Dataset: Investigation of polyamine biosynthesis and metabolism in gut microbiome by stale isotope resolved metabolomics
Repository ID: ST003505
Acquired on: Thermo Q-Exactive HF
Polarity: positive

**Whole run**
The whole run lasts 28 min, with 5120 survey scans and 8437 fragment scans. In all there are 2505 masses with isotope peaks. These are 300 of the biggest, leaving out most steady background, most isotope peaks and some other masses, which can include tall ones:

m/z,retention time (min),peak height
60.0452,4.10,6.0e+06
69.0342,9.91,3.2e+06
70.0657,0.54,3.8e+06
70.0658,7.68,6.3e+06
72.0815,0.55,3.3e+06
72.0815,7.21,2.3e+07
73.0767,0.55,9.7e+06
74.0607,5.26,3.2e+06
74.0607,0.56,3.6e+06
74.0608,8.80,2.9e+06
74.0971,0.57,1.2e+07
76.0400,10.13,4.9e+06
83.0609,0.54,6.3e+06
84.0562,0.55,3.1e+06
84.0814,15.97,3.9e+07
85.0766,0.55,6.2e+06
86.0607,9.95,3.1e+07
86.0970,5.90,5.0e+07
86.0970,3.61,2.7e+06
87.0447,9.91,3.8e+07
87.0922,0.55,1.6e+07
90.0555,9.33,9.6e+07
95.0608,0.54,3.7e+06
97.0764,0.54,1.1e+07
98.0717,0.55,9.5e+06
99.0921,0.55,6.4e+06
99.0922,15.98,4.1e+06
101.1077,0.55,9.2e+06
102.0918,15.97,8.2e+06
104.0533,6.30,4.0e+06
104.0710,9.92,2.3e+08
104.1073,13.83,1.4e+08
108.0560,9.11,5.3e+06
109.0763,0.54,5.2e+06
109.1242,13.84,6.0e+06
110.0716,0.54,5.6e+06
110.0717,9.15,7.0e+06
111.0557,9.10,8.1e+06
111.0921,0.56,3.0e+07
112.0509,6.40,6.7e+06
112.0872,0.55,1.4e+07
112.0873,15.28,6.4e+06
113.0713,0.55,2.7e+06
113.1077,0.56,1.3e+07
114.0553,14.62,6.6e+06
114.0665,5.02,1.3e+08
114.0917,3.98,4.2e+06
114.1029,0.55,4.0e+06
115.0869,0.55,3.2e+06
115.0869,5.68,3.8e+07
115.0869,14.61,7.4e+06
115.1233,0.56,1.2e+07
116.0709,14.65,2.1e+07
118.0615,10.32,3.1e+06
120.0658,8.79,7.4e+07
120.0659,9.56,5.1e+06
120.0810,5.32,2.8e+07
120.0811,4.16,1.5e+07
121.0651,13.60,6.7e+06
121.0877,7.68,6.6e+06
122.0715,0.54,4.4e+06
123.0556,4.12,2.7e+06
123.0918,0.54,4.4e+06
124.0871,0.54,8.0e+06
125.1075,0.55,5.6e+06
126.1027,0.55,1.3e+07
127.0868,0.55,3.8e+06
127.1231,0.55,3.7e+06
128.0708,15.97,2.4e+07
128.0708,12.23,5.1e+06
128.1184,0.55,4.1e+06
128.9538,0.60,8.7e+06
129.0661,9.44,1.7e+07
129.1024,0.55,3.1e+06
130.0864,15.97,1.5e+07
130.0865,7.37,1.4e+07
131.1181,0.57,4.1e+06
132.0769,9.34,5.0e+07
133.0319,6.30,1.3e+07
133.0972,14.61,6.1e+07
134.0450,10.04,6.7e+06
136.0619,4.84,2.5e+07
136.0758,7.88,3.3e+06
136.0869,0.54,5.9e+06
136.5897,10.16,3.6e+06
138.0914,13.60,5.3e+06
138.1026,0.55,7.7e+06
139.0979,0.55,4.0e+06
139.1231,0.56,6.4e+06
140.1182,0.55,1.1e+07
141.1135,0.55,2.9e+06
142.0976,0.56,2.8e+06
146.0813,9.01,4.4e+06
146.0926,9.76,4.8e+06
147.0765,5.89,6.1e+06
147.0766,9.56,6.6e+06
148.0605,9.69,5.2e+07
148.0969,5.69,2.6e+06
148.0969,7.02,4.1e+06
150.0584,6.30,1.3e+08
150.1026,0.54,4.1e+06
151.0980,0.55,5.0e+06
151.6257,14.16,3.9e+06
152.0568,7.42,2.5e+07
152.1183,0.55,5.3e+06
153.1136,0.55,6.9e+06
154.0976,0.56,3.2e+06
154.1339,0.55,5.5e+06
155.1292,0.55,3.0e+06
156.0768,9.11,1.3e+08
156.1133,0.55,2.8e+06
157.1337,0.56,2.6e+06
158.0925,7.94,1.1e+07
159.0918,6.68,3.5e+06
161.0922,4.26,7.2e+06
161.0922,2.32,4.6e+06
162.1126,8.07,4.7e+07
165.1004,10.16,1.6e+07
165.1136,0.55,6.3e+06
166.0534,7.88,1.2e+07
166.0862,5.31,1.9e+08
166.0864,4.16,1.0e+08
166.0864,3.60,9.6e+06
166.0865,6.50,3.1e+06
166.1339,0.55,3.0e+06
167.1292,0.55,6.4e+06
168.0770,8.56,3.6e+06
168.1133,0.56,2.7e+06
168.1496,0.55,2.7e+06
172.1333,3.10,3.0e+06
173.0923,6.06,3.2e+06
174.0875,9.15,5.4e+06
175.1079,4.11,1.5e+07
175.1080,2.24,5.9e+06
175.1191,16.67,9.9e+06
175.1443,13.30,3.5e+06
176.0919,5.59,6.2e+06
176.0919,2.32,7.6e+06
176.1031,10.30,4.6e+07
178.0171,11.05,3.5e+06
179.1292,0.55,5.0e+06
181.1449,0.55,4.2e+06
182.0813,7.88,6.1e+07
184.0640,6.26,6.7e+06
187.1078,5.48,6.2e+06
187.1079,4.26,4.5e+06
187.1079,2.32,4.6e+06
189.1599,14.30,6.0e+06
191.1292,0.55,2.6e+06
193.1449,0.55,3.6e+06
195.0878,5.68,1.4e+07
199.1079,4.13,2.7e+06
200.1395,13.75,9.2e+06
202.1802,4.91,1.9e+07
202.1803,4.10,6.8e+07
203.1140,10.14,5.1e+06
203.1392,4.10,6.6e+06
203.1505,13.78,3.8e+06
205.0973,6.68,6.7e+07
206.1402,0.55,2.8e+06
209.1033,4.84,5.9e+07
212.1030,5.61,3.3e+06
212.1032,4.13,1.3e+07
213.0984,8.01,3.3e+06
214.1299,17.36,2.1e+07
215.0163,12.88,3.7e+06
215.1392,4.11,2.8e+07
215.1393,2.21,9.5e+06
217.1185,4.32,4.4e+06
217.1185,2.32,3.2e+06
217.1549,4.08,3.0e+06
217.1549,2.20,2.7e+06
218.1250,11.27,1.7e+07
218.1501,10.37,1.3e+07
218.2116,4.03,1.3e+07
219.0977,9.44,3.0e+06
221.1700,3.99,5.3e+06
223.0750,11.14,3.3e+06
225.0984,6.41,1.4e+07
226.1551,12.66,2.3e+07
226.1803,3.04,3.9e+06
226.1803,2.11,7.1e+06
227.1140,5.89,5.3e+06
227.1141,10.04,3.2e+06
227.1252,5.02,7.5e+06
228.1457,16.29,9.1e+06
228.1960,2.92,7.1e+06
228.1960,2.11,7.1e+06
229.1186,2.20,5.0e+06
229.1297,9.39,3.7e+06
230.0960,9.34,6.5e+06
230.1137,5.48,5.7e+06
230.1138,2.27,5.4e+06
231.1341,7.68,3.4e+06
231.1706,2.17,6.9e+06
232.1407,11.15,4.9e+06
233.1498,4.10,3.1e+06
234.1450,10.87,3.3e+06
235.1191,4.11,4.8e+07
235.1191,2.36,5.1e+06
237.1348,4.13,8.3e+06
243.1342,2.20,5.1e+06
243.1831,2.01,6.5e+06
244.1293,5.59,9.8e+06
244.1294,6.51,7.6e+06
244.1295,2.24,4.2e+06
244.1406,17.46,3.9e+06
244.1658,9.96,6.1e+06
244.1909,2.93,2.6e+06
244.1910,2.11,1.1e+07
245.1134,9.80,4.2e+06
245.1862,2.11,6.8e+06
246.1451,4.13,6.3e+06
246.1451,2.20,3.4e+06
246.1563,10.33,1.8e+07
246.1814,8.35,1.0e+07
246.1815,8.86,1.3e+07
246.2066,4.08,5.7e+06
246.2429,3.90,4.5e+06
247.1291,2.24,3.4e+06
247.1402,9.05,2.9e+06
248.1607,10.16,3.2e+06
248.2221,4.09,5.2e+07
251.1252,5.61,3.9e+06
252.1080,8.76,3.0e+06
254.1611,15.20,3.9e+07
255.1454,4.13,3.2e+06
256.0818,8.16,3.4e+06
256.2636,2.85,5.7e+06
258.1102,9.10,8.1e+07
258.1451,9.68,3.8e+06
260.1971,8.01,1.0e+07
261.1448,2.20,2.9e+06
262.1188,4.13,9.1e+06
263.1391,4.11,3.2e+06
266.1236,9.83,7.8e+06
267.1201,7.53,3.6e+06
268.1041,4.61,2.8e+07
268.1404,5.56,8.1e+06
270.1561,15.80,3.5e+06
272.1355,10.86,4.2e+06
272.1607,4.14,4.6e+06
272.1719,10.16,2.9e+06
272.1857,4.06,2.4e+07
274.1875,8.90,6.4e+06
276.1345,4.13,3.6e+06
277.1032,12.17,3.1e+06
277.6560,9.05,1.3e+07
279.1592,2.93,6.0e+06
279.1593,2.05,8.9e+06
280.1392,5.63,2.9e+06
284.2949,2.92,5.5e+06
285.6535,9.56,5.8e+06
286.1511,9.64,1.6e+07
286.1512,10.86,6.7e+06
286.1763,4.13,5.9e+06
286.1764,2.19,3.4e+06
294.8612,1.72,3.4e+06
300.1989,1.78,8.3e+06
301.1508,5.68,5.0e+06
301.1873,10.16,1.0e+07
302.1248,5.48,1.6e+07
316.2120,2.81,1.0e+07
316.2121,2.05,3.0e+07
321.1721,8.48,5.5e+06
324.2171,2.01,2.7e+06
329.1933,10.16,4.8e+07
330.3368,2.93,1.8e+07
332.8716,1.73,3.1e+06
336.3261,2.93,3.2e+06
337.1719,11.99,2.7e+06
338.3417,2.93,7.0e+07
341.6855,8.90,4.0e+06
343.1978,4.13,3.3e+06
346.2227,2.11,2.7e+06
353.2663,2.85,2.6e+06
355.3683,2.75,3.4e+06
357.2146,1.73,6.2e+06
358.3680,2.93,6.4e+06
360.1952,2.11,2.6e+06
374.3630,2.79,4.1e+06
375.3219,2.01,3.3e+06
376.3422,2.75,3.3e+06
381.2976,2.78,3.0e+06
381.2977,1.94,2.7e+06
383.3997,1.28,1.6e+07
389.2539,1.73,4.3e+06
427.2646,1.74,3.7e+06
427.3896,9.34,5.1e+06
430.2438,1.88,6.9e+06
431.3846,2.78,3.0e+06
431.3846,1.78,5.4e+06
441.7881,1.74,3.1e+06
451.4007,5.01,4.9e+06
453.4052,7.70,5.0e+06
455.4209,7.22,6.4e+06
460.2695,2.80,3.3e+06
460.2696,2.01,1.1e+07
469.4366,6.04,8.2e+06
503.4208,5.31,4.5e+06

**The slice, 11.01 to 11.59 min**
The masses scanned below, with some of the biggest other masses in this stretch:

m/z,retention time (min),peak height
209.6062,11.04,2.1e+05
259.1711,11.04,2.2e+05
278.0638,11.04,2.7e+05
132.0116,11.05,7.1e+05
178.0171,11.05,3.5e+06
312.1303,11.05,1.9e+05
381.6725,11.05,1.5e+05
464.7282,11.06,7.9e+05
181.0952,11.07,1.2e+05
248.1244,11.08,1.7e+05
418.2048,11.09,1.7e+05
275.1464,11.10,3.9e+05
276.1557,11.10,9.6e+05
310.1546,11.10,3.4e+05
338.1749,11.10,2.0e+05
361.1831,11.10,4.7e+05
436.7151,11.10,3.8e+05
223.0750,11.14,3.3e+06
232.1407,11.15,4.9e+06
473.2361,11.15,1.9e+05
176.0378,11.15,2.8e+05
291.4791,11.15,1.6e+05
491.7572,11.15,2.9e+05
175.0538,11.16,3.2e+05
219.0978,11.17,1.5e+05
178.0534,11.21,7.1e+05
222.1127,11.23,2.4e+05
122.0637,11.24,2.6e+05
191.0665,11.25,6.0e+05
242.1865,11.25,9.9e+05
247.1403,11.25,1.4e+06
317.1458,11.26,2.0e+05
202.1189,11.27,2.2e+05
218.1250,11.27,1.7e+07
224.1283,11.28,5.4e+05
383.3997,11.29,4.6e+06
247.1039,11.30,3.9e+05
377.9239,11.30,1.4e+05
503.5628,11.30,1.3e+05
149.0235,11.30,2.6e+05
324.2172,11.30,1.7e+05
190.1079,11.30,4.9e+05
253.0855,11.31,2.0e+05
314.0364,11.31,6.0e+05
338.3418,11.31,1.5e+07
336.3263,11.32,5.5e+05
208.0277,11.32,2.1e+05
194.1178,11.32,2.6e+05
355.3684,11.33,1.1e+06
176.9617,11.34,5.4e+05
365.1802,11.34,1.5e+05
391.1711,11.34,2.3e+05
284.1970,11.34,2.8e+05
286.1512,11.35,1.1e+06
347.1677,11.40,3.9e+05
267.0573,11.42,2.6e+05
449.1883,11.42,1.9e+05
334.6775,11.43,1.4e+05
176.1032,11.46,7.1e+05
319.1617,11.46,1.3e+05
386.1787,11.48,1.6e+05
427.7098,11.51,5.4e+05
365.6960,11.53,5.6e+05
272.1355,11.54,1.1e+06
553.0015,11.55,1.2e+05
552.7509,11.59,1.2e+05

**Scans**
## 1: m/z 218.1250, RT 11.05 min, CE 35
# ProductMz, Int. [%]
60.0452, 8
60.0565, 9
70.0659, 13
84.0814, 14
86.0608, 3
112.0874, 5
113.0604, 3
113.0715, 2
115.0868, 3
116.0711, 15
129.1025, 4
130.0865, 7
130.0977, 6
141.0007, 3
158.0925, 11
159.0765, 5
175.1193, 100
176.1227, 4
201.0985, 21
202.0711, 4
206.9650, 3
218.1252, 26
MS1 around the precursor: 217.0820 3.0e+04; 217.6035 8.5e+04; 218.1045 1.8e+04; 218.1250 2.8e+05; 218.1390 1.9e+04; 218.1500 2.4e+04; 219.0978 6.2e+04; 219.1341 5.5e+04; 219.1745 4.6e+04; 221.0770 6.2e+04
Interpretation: Likely formula C7H15N5O3 ([M+H]+, ion C7H16N5O3+). Estimated probability 0.96.
Assigned peaks: 60.0452 = C2H6NO+ (C5H10N4O2 lost) | 70.0659 = C4H8N+ (C3H8N4O3 lost) | 84.0814 = C5H10N+ (C2H6N4O3 lost) | 112.0874 = C5H10N3+ (C2H6N2O3 lost) | 116.0711 = C5H10NO2+ (C2H6N4O lost) | 129.1025 = C6H13N2O+ (CH3N3O2 lost) | 130.0977 = C5H12N3O+ (C2H4N2O2 lost) | 158.0925 = C6H12N3O2+ (CH4N2O lost) | 159.0765 = C6H11N2O3+ (CH5N3 lost) | 175.1193 = C6H15N4O2+ (HNCO lost) | 201.0985 = C7H13N4O3+ (NH3 lost) | 218.1252 = precursor
Ranked candidates for C7H15N5O3 [M+H]+: NC(=O)NC(CCCN=C(N)N)C(=O)O, p=49% | none of these, p=51%

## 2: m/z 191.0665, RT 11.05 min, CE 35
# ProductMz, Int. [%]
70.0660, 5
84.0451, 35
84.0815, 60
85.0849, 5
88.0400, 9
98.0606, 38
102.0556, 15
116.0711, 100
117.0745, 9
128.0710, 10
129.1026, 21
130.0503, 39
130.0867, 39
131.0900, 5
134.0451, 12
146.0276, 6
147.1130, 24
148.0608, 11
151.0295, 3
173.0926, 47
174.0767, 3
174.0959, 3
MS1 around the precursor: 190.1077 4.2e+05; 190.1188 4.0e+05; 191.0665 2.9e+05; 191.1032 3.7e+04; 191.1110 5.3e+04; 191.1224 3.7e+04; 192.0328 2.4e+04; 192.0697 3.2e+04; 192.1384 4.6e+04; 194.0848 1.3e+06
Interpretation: Likely formula C6H10N2O5 ([M+H]+, ion C6H11N2O5+). Estimated probability 0.98.
Assigned peaks: 70.0660 = C4H8N+ (C2H3NO5 lost) | 84.0451 = C4H6NO+ (C2H5NO4 lost) | 84.0815 = C5H10N+ (CHNO5 lost) | 88.0400 = C3H6NO2+ (C3H5NO3 lost) | 98.0606 = C5H8NO+ (CH3NO4 lost) | 102.0556 = C4H8NO2+ (C2H3NO3 lost) | 116.0711 = C5H10NO2+ (CHNO3 lost) | 130.0503 = C5H8NO3+ (CH3NO2 lost) | 134.0451 = C4H8NO4+ (C2H3NO lost) | 148.0608 = C5H10NO4+ (HNCO lost)
Ranked candidates for C6H10N2O5 [M+H]+: N-carbamyl-glutamine, NC(=O)NC(CCC(=O)O)C(=O)O, p=46% | Glycyl-dl-aspartic acid, NCC(=O)NC(CC(=O)O)C(=O)O, p=19% | none of these, p=35%

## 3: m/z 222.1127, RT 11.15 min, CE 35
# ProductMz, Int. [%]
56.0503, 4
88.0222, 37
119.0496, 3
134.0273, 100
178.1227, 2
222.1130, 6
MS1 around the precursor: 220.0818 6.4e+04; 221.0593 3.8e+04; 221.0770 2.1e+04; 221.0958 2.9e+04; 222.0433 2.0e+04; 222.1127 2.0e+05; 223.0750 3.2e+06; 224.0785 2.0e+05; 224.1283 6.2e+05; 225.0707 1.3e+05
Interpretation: The ion is C12H16NO3+. Another ion of the same compound would help confirm this. Much of the strong signal is not assigned to this ion.

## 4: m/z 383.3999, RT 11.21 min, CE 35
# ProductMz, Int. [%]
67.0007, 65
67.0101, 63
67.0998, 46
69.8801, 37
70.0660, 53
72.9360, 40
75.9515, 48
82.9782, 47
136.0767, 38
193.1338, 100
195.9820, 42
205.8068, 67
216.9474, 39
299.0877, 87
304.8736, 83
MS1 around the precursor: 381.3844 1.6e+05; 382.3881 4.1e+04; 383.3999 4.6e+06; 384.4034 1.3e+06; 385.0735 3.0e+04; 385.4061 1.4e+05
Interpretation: Ion formula probably C24H51N2O+. Another ion of the same compound would help confirm this. Much of the strong signal is not assigned to this ion.

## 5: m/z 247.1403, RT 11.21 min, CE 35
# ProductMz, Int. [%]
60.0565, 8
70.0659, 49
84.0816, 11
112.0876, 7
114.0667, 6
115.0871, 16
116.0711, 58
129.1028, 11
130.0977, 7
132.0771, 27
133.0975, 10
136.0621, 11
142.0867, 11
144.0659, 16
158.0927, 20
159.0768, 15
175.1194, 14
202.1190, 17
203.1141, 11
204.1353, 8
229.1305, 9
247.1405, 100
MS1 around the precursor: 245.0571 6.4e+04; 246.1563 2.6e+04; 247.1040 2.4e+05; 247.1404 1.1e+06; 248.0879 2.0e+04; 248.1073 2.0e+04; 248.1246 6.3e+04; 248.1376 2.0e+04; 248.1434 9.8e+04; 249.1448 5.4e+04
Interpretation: Likely formula C9H18N4O4 ([M+H]+, ion C9H19N4O4+). Estimated probability 0.86. Class: Carboxylic acids and derivatives.
Assigned peaks: 70.0659 = C4H8N+ (C5H11N3O4 lost) | 84.0816 = C5H10N+ (C4H9N3O4 lost) | 112.0876 = C5H10N3+ (C4H9NO4 lost) | 114.0667 = C4H8N3O+ (C5H11NO3 lost) | 115.0871 = C5H11N2O+ (C4H8N2O3 lost) | 116.0711 = C5H10NO2+ (C4H9N3O2 lost) | 129.1028 = C6H13N2O+ (C3H6N2O3 lost) | 130.0977 = C5H12N3O+ (C4H7NO3 lost) | 132.0771 = C4H10N3O2+ (C5H9NO2 lost) | 133.0975 = C5H13N2O2+ (C4H6N2O2 lost) | 142.0867 = C7H12NO2+ (C2H7N3O2 lost) | 144.0659 = C6H10NO3+ (C3H9N3O lost) | 158.0927 = C6H12N3O2+ (C3H7NO2 lost) | 159.0768 = C6H11N2O3+ (C3H8N2O lost) | 175.1194 = C6H15N4O2+ (C3H4O2 lost) | 202.1190 = C8H16N3O3+ (CH3NO lost) | 203.1141 = C7H15N4O3+ (C2H4O lost) | 204.1353 = C8H18N3O3+ (HNCO lost) | 229.1305 = C9H17N4O3+ (H2O lost) | 247.1405 = precursor

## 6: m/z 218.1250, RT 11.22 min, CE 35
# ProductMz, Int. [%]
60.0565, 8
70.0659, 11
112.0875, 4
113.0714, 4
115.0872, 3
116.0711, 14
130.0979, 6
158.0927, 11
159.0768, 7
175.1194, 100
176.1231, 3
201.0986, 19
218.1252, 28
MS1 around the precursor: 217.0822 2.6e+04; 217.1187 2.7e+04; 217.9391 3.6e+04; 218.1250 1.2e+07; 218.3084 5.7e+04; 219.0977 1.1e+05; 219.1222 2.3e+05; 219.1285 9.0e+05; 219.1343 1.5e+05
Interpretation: Likely formula C7H15N5O3 ([M+H]+, ion C7H16N5O3+). Estimated probability 1.00. Class: Carboxylic acids and derivatives.
Assigned peaks: 70.0659 = C4H8N+ (C3H8N4O3 lost) | 116.0711 = C5H10NO2+ (C2H6N4O lost) | 130.0979 = C5H12N3O+ (C2H4N2O2 lost) | 158.0927 = C6H12N3O2+ (CH4N2O lost) | 159.0768 = C6H11N2O3+ (CH5N3 lost) | 175.1194 = C6H15N4O2+ (HNCO lost) | 201.0986 = C7H13N4O3+ (NH3 lost) | 218.1252 = precursor
Ranked candidates for C7H15N5O3 [M+H]+: NC(=O)NC(CCCN=C(N)N)C(=O)O, p=49% | none of these, p=51%

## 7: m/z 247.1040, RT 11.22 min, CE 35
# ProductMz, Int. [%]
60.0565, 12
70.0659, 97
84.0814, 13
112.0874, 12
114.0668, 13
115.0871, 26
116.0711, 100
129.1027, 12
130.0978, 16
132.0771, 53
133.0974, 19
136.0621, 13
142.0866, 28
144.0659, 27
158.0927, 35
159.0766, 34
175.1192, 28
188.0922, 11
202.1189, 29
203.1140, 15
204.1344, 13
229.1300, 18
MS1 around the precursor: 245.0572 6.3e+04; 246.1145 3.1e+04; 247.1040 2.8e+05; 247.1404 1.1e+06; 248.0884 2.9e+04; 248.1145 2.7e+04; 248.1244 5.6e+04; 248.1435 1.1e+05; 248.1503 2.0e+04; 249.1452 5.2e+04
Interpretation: Likely formula C8H14N4O5 ([M+H]+, ion C8H15N4O5+). Estimated probability 0.92.
Assigned peaks: 70.0659 = C4H8N+ (C4H7N3O5 lost) | 84.0814 = C5H10N+ (C3H5N3O5 lost) | 112.0874 = C5H10N3+ (C3H5NO5 lost) | 114.0668 = C4H8N3O+ (C4H7NO4 lost) | 115.0871 = C5H11N2O+ (C3H4N2O4 lost) | 116.0711 = C5H10NO2+ (C3H5N3O3 lost) | 129.1027 = C6H13N2O+ (C2H2N2O4 lost) | 130.0978 = C5H12N3O+ (C3H3NO4 lost) | 132.0771 = C4H10N3O2+ (C4H5NO3 lost) | 133.0974 = C5H13N2O2+ (C3H2N2O3 lost) | 142.0866 = C7H12NO2+ (CH3N3O3 lost) | 144.0659 = C6H10NO3+ (C2H5N3O2 lost) | 158.0927 = C6H12N3O2+ (C2H3NO3 lost) | 159.0766 = C6H11N2O3+ (C2H4N2O2 lost) | 175.1192 = C6H15N4O2+ (C2O3 lost) | 203.1140 = C7H15N4O3+ (CO2 lost)

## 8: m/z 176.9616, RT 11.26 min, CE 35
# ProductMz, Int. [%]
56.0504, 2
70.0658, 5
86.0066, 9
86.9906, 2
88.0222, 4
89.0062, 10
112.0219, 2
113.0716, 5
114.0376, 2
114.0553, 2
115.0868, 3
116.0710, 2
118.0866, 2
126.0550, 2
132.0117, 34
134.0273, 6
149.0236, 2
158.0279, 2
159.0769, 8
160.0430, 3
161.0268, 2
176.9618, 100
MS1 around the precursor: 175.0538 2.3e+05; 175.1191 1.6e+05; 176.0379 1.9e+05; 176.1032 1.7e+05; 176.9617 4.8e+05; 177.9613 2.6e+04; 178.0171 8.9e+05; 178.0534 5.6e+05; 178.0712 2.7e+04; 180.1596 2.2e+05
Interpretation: Unknown.

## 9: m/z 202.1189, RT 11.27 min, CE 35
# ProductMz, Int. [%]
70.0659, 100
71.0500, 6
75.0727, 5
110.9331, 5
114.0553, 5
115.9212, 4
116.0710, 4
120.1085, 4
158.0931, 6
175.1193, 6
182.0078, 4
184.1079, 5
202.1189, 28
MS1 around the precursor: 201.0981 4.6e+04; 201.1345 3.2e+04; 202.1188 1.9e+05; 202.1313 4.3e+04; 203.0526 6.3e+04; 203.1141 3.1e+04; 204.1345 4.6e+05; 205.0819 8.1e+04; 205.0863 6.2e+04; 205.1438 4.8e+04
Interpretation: Ion formula probably C8H16N3O3+. Estimated probability 0.81.
Assigned peaks: 70.0659 = C4H8N+ (C4H8N2O3 lost) | 71.0500 = C4H7O+ (C4H9N3O2 lost) | 114.0553 = C5H8NO2+ (C3H8N2O lost) | 116.0710 = C5H10NO2+ (C3H6N2O lost) | 158.0931 = C6H12N3O2+ (C2H4O lost) | 184.1079 = C8H14N3O2+ (H2O lost) | 202.1189 = precursor

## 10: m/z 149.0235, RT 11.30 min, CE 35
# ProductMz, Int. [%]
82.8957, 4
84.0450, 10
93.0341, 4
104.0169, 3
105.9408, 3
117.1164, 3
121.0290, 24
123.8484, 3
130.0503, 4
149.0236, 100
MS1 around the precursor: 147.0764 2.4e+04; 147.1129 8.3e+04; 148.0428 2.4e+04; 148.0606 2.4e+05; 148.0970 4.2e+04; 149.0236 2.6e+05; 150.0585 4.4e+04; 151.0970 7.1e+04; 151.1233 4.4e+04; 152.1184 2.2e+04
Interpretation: The ion is C8H5O3+.

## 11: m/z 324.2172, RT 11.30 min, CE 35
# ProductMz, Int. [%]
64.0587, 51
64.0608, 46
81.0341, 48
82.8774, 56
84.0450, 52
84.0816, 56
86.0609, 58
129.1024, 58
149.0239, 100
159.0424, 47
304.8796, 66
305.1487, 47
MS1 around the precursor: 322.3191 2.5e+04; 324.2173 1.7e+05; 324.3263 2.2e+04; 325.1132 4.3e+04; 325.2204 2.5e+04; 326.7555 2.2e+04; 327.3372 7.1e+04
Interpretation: Ion formula probably C18H30NO4+. Much of the strong signal is not assigned to this ion.

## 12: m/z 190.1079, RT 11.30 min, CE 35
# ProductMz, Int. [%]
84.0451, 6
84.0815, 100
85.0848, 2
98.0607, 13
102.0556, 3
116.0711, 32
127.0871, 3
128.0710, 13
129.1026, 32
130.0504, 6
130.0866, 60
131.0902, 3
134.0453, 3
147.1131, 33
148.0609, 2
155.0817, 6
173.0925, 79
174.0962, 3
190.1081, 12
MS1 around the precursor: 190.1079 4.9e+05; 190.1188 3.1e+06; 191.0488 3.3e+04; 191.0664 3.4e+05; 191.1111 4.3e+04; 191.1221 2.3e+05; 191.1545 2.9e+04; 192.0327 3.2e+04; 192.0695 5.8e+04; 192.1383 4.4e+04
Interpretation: Ion formula probably C8H16NO4+. Estimated probability 0.76. The spectrum may be mixed.
Assigned peaks: 84.0451 = C4H6NO+ (C4H10O3 lost) | 84.0815 = C5H10N+ (C3H6O4 lost) | 98.0607 = C5H8NO+ (C3H8O3 lost) | 116.0711 = C5H10NO2+ (C3H6O2 lost) | 128.0710 = C6H10NO2+ (C2H6O2 lost) | 130.0504 = C5H8NO3+ (C3H8O lost) | 130.0866 = C6H12NO2+ (C2H4O2 lost) | 190.1081 = precursor

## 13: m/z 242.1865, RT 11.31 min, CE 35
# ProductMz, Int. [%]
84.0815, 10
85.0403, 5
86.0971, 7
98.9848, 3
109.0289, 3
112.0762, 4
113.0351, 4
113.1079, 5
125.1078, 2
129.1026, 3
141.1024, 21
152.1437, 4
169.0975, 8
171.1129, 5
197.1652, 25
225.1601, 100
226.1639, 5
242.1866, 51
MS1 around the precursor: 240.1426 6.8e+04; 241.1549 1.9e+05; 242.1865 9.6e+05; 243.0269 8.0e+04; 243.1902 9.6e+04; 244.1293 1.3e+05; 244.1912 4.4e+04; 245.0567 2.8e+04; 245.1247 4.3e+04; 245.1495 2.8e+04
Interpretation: Likely formula C12H23N3O2 ([M+H]+, ion C12H24N3O2+). Estimated probability 0.74.
Assigned peaks: 84.0815 = C5H10N+ (C7H14N2O2 lost) | 85.0403 = C3H5N2O+ (C9H19NO lost) | 86.0971 = C5H12N+ (C7H12N2O2 lost) | 112.0762 = C6H10NO+ (C6H14N2O lost) | 113.1079 = C6H13N2+ (C6H11NO2 lost) | 141.1024 = C7H13N2O+ (C5H11NO lost) | 152.1437 = C10H18N+ (C2H6N2O2 lost) | 169.0975 = C8H13N2O2+ (C4H11N lost) | 171.1129 = C8H15N2O2+ (C4H9N lost) | 197.1652 = C11H21N2O+ (CH3NO lost) | 225.1601 = C12H21N2O2+ (NH3 lost) | 242.1866 = precursor
Ranked candidates for C12H23N3O2 [M+H]+: 3-(4-aminobutyl)-6-(2-methylpropyl)piperazine-2,5-dione, CC(C)CC1NC(=O)C(CCCCN)NC1=O, p=40% | 3-(4-aminobutyl)-6-[(2S)-butan-2-yl]piperazine-2,5-dione, CCC(C)C1NC(=O)C(CCCCN)NC1=O (in silico), p=10% | none of these, p=50%

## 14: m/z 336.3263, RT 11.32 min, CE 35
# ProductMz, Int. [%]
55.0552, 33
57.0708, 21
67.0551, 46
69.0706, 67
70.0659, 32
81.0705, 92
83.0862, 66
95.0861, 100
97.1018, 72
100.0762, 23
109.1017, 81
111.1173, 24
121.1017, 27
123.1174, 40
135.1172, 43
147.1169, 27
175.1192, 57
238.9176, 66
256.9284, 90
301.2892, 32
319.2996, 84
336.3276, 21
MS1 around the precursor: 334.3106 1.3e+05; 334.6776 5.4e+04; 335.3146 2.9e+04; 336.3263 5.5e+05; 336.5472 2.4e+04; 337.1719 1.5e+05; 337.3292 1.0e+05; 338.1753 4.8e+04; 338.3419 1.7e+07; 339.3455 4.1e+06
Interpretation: Tentatively the lipid FA 22:2 amide (C22H41NO, [M+H]+). Estimated probability 0.54.
Assigned peaks: 55.0552 = C4H7+ | 57.0708 = C4H9+ | 67.0551 = C5H7+ | 69.0706 = C5H9+ | 70.0659 = C4H8N+ | 81.0705 = C6H9+ | 83.0862 = C6H11+ | 95.0861 = C7H11+ | 97.1018 = C7H13+ | 100.0762 = C5H10NO+ | 109.1017 = C8H13+ | 111.1173 = C8H15+ | 121.1017 = C9H13+ | 123.1174 = C9H15+ | 135.1172 = C10H15+ | 147.1169 = C11H15+ | 301.2892 = C22H37+ (H2O + NH3 lost) | 336.3276 = precursor

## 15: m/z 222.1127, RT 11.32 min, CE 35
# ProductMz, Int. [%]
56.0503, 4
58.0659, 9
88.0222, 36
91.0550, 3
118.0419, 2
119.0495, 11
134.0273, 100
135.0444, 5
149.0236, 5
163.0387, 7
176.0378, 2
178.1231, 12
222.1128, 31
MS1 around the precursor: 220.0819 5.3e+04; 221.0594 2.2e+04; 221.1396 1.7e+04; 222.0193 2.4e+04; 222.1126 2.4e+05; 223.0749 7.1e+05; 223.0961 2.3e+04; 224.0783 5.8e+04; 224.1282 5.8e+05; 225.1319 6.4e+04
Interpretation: The ion is C12H16NO3+. Another ion of the same compound would help confirm this. Much of the strong signal is not assigned to this ion.

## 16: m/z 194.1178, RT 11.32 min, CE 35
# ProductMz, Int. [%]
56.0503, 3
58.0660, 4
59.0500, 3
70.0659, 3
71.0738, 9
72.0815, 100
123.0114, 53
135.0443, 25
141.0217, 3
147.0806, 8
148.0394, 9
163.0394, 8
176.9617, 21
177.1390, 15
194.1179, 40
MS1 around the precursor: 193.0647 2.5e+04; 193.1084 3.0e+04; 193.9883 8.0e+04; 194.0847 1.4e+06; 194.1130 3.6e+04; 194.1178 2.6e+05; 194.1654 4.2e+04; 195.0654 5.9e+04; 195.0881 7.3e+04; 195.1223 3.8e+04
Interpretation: Ion formula probably C11H16NO2+. This spectrum alone may not be enough to confirm it. Estimated probability 0.84. The spectrum may be mixed.
Assigned peaks: 58.0660 = C3H8N+ (C8H8O2 lost) | 72.0815 = C4H10N+ (C7H6O2 lost) | 135.0443 = C8H7O2+ (C3H9N lost) | 147.0806 = C10H11O+ (CH5NO lost) | 194.1179 = precursor

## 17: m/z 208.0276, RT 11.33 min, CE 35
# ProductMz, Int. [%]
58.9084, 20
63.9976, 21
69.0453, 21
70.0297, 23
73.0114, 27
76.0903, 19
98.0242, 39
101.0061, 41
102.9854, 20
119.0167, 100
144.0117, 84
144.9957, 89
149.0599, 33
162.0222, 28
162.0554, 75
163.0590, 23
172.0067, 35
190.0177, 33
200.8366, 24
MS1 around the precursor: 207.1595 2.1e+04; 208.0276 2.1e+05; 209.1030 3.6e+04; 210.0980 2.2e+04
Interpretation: The ion is C6H10NO5S+. Estimated probability 0.95.
Assigned peaks: 70.0297 = C3H4NO+ (C3H6O4S lost) | 73.0114 = C3H5S+ (C3H5NO5 lost) | 98.0242 = C4H4NO2+ (C2H6O3S lost) | 101.0061 = C4H5OS+ (C2H5NO4 lost) | 102.9854 = C3H3O2S+ (C3H7NO3 lost) | 119.0167 = C4H7O2S+ (C2H3NO3 lost) | 144.0117 = C5H6NO2S+ (CH2O2 + H2O lost) | 144.9957 = C5H5O3S+ (CH5NO2 lost) | 162.0222 = C5H8NO3S+ (CH2O2 lost) | 172.0067 = C6H6NO3S+ (2 H2O lost) | 190.0177 = C6H8NO4S+ (H2O lost)

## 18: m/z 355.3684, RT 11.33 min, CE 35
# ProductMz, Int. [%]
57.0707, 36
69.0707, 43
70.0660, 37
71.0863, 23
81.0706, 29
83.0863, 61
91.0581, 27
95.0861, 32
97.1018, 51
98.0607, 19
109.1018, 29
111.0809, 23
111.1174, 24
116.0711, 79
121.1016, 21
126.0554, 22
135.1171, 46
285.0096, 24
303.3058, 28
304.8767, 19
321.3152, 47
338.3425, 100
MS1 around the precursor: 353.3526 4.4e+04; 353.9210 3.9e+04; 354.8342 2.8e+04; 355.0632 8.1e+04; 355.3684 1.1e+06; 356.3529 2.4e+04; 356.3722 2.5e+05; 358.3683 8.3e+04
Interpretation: Tentatively the lipid FA 22:1 amide (C22H43NO, [M+NH4]+). Estimated probability 0.81.
Assigned peaks: 57.0707 = C4H9+ | 69.0707 = C5H9+ | 70.0660 = C4H8N+ | 71.0863 = C5H11+ | 81.0706 = C6H9+ | 83.0863 = C6H11+ | 95.0861 = C7H11+ | 97.1018 = C7H13+ | 98.0607 = C5H8NO+ | 109.1018 = C8H13+ | 111.0809 = C7H11O+ | 111.1174 = C8H15+ | 121.1016 = C9H13+ | 135.1171 = C10H15+ | 338.3425 = C22H44NO+ (NH3 lost)

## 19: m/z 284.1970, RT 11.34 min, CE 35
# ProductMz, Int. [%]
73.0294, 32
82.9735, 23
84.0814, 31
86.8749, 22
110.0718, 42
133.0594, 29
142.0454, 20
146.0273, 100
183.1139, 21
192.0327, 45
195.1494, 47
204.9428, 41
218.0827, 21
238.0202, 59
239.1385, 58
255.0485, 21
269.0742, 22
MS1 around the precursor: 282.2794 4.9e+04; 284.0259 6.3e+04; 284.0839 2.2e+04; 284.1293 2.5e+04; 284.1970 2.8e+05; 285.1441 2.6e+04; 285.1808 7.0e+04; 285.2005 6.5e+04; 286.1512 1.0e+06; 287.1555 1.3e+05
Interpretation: By mass alone: 110.0718 C5H8N3+, 84.0814 C5H10N+.

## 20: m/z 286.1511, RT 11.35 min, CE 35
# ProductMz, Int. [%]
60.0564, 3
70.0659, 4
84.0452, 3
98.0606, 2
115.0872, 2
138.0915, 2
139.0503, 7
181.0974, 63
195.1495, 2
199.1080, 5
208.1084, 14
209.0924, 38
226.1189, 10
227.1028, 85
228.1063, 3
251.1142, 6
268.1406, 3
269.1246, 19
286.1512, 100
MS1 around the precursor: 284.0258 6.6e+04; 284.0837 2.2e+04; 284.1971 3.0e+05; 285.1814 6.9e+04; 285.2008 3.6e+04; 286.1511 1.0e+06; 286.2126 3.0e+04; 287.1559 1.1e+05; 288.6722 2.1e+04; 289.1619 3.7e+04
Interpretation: Elutes with scan 13, and together they fit one molecule, C12H23N3O2, as [M+H]+ there and [M+2Na-H]+ here. Without that clue: Likely formula C11H19N5O4 ([M+H]+, ion C11H20N5O4+). Estimated probability 0.98. Class: Carboxylic acids and derivatives.
Assigned peaks: 70.0659 = C4H8N+ | 139.0503 = C6H7N2O2+ (C5H13N3O2 lost) | 181.0974 = C9H13N2O2+ (C2H7N3O2 lost) | 199.1080 = C9H15N2O3+ (C2H5N3O lost) | 208.1084 = C10H14N3O2+ (CH6N2O2 lost) | 209.0924 = C10H13N2O3+ (CH7N3O lost) | 226.1189 = C10H16N3O3+ (CH4N2O lost) | 227.1028 = C10H15N2O4+ (CH5N3 lost) | 251.1142 = C11H15N4O3+ (H2O + NH3 lost) | 269.1246 = C11H17N4O4+ (NH3 lost) | 286.1512 = precursor
Ranked candidates for C11H19N5O4 [M+H]+: cyclo(L-arginyl-glutamyl), N=C(N)NCCCC1NC(=O)C(CCC(=O)O)NC1=O, p=50% | NC(N)=NCCCC(NC(=O)C1CCC(=O)N1)C(=O)O, p=3% | none of these, p=47%

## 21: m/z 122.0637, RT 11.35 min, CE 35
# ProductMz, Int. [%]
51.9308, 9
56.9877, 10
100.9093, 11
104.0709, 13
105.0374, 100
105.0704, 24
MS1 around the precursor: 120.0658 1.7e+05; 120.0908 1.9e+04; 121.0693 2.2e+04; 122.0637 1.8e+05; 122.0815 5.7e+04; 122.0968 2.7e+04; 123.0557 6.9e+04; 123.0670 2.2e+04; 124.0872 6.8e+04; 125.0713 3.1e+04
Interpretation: Ion formula probably C4H12NOS+. This scan alone may not settle the call. Estimated probability 0.77.
Assigned peaks: 105.0374 = C4H9OS+ (NH3 lost)

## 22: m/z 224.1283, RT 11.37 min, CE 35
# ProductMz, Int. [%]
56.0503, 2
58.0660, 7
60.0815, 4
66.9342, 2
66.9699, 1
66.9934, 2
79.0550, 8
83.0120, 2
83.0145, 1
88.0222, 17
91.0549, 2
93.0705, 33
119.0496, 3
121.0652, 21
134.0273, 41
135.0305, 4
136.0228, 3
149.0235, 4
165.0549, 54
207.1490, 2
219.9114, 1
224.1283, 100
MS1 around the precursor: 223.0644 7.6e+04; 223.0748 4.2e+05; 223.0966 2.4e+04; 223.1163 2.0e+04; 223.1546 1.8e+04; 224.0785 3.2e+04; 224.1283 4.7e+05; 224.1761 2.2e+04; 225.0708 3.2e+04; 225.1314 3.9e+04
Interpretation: Ion formula probably C12H18NO3+. Estimated probability 0.73.
Assigned peaks: 58.0660 = C3H8N+ (C9H10O3 lost) | 60.0815 = C3H10N+ (C9H8O3 lost) | 79.0550 = C6H7+ (C6H11NO3 lost) | 93.0705 = C7H9+ (C5H9NO3 lost) | 119.0496 = C8H7O+ (C4H11NO2 lost) | 121.0652 = C8H9O+ (C4H9NO2 lost) | 165.0549 = C9H9O3+ (C3H9N lost) | 224.1283 = precursor

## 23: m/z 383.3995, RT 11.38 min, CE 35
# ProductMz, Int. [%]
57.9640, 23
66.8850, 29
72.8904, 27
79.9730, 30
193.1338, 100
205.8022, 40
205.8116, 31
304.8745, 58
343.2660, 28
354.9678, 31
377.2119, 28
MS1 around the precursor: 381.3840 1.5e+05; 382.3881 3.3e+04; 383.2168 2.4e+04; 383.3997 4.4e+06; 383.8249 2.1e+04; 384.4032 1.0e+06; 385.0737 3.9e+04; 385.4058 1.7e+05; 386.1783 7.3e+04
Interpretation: Ion formula probably C24H51N2O+. Another ion of the same compound would help confirm this. Much of the strong signal is not assigned to this ion.

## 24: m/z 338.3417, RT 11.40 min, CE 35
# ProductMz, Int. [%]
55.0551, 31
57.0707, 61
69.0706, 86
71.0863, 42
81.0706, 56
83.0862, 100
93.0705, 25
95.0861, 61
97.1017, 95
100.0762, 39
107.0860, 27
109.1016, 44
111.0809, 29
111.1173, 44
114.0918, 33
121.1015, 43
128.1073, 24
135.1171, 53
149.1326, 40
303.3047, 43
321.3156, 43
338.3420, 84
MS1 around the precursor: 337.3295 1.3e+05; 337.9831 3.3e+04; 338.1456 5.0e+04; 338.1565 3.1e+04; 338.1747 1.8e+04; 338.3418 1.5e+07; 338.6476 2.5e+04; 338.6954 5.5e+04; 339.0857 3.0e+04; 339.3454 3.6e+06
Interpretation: Likely formula C22H43NO ([M+H]+, ion C22H44NO+). Estimated probability 0.95.
Assigned peaks: 55.0551 = C4H7+ | 57.0707 = C4H9+ | 69.0706 = C5H9+ | 71.0863 = C5H11+ | 81.0706 = C6H9+ | 83.0862 = C6H11+ | 93.0705 = C7H9+ | 95.0861 = C7H11+ | 97.1017 = C7H13+ | 100.0762 = C5H10NO+ | 107.0860 = C8H11+ | 109.1016 = C8H13+ | 111.0809 = C7H11O+ | 111.1173 = C8H15+ | 114.0918 = C6H12NO+ | 121.1015 = C9H13+ | 128.1073 = C7H14NO+ | 135.1171 = C10H15+ | 149.1326 = C11H17+ | 321.3156 = C22H41O+ (NH3 lost) | 338.3420 = precursor

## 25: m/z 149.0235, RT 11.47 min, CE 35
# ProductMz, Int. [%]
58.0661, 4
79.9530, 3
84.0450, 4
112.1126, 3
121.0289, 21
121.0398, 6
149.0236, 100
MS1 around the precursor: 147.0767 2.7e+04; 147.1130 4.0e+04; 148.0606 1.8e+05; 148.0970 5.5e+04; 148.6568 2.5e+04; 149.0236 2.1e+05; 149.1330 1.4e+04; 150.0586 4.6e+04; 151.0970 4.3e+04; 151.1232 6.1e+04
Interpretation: Ion formula probably C8H5O3+. Possibly formed in the source. Estimated probability 0.86.
Assigned peaks: 121.0289 = C7H5O2+ (CO lost) | 149.0236 = precursor

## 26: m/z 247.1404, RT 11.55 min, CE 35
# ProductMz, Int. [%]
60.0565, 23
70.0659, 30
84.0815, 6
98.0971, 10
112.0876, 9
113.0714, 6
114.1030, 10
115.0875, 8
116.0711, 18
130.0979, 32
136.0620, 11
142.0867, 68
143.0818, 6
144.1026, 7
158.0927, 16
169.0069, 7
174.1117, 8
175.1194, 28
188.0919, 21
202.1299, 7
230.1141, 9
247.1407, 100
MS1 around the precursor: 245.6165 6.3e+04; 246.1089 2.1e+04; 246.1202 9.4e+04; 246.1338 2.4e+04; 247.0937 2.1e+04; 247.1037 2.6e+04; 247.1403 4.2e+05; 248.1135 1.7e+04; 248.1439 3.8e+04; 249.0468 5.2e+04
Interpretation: Likely formula C9H18N4O4 ([M+H]+, ion C9H19N4O4+). Estimated probability 0.95.
Assigned peaks: 70.0659 = C4H8N+ (C5H11N3O4 lost) | 84.0815 = C5H10N+ (C4H9N3O4 lost) | 98.0971 = C6H12N+ (C3H7N3O4 lost) | 112.0876 = C5H10N3+ (C4H9NO4 lost) | 113.0714 = C5H9N2O+ (C4H10N2O3 lost) | 114.1030 = C5H12N3+ (C4H7NO4 lost) | 115.0875 = C5H11N2O+ (C4H8N2O3 lost) | 116.0711 = C5H10NO2+ (C4H9N3O2 lost) | 130.0979 = C5H12N3O+ (C4H7NO3 lost) | 142.0867 = C7H12NO2+ (C2H7N3O2 lost) | 143.0818 = C6H11N2O2+ (C3H8N2O2 lost) | 144.1026 = C7H14NO2+ (C2H5N3O2 lost) | 158.0927 = C6H12N3O2+ (C3H7NO2 lost) | 175.1194 = C6H15N4O2+ (C3H4O2 lost) | 188.0919 = C8H14NO4+ (CH5N3 lost) | 230.1141 = C9H16N3O4+ (NH3 lost) | 247.1407 = precursor
Ranked candidates for C9H18N4O4 [M+H]+: Octopine, CC(NC(CCCNC(=N)N)C(=O)O)C(=O)O, p=45% | none of these, p=55%

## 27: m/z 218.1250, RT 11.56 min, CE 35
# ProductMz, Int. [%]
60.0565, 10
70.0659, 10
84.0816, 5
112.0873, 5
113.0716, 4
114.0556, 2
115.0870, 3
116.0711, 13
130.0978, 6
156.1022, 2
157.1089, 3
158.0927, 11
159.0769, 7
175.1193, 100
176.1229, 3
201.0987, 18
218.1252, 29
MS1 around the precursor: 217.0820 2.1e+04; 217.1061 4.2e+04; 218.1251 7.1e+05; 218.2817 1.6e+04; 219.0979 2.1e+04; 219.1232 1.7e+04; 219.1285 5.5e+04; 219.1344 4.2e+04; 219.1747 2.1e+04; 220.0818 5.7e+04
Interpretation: Likely formula C7H15N5O3 ([M+H]+, ion C7H16N5O3+). Estimated probability 0.99. Class: Carboxylic acids and derivatives.
Assigned peaks: 70.0659 = C4H8N+ (C3H8N4O3 lost) | 84.0816 = C5H10N+ (C2H6N4O3 lost) | 112.0873 = C5H10N3+ (C2H6N2O3 lost) | 116.0711 = C5H10NO2+ (C2H6N4O lost) | 130.0978 = C5H12N3O+ (C2H4N2O2 lost) | 158.0927 = C6H12N3O2+ (CH4N2O lost) | 159.0769 = C6H11N2O3+ (CH5N3 lost) | 175.1193 = C6H15N4O2+ (HNCO lost) | 201.0987 = C7H13N4O3+ (NH3 lost) | 218.1252 = precursor
Ranked candidates for C7H15N5O3 [M+H]+: NC(=O)NC(CCCN=C(N)N)C(=O)O, p=49% | none of these, p=51%

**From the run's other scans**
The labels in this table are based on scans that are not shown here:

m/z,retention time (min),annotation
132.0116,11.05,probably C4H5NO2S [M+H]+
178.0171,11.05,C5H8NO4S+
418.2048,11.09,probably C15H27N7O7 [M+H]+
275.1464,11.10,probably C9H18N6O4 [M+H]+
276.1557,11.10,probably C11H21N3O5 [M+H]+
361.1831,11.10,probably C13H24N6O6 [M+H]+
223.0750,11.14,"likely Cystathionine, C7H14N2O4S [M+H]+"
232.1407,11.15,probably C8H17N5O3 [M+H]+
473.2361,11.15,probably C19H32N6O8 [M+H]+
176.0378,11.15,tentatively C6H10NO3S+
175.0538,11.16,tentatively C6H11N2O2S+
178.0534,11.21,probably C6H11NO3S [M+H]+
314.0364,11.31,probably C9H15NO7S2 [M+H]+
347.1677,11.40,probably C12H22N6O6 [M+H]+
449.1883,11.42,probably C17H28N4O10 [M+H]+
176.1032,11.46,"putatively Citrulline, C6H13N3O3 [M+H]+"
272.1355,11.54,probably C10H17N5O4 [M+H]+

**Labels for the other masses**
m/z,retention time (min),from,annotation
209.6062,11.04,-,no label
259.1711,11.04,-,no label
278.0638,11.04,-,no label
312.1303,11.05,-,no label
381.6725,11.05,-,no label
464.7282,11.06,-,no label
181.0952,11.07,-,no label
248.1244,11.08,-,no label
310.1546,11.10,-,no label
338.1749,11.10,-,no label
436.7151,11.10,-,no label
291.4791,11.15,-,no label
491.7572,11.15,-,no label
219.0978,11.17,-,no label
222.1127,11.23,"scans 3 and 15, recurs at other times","probably C12H16NO3+ (the spectrum may be mixed) (perhaps background, or a peak's tail)"
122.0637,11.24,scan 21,tentatively C4H12NOS+
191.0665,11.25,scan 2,probably C6H10N2O5 [M+H]+
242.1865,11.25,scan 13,probably C12H23N3O2 [M+H]+
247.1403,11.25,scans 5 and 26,probably C9H18N4O4 [M+H]+
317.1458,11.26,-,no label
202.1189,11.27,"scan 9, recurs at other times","tentatively C8H16N3O3+ (perhaps background, or a peak's tail)"
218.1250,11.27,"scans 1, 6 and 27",probably C7H15N5O3 [M+H]+
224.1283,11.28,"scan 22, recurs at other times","tentatively C12H18NO3+ (perhaps background, or a peak's tail)"
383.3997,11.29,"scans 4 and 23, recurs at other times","tentatively C24H51N2O+ (the spectrum may be mixed) (perhaps background, or a peak's tail)"
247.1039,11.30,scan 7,probably C8H14N4O5 [M+H]+
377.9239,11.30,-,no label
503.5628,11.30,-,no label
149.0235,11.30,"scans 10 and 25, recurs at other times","probably C8H5O3+ (perhaps background, or a peak's tail)"
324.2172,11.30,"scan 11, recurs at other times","tentatively C18H30NO4+ (the spectrum may be mixed) (perhaps background, or a peak's tail)"
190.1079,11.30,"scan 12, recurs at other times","tentatively C8H16NO4+ (the spectrum may be mixed) (perhaps background, or a peak's tail)"
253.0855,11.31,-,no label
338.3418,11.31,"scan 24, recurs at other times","probably C22H43NO [M+H]+ (perhaps background, or a peak's tail)"
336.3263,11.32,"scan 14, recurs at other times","tentatively FA 22:2 amide, C22H41NO [M+H]+, usually a lab contaminant (perhaps background, or a peak's tail)"
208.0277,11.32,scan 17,C6H10NO5S+
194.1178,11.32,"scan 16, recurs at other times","tentatively C11H16NO2+ (the spectrum may be mixed) (perhaps background, or a peak's tail)"
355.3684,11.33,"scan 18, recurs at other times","tentatively FA 22:1 amide, C22H43NO [M+NH4]+, usually a lab contaminant (perhaps background, or a peak's tail)"
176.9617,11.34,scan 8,no label
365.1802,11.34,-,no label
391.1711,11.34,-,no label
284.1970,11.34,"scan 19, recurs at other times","no label (perhaps background, or a peak's tail)"
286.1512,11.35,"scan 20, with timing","probably C11H19N5O4 [M+H]+, though it may just be [M+2Na-H]+ of the molecule that gives 242.1865 (C12H23N3O2)"
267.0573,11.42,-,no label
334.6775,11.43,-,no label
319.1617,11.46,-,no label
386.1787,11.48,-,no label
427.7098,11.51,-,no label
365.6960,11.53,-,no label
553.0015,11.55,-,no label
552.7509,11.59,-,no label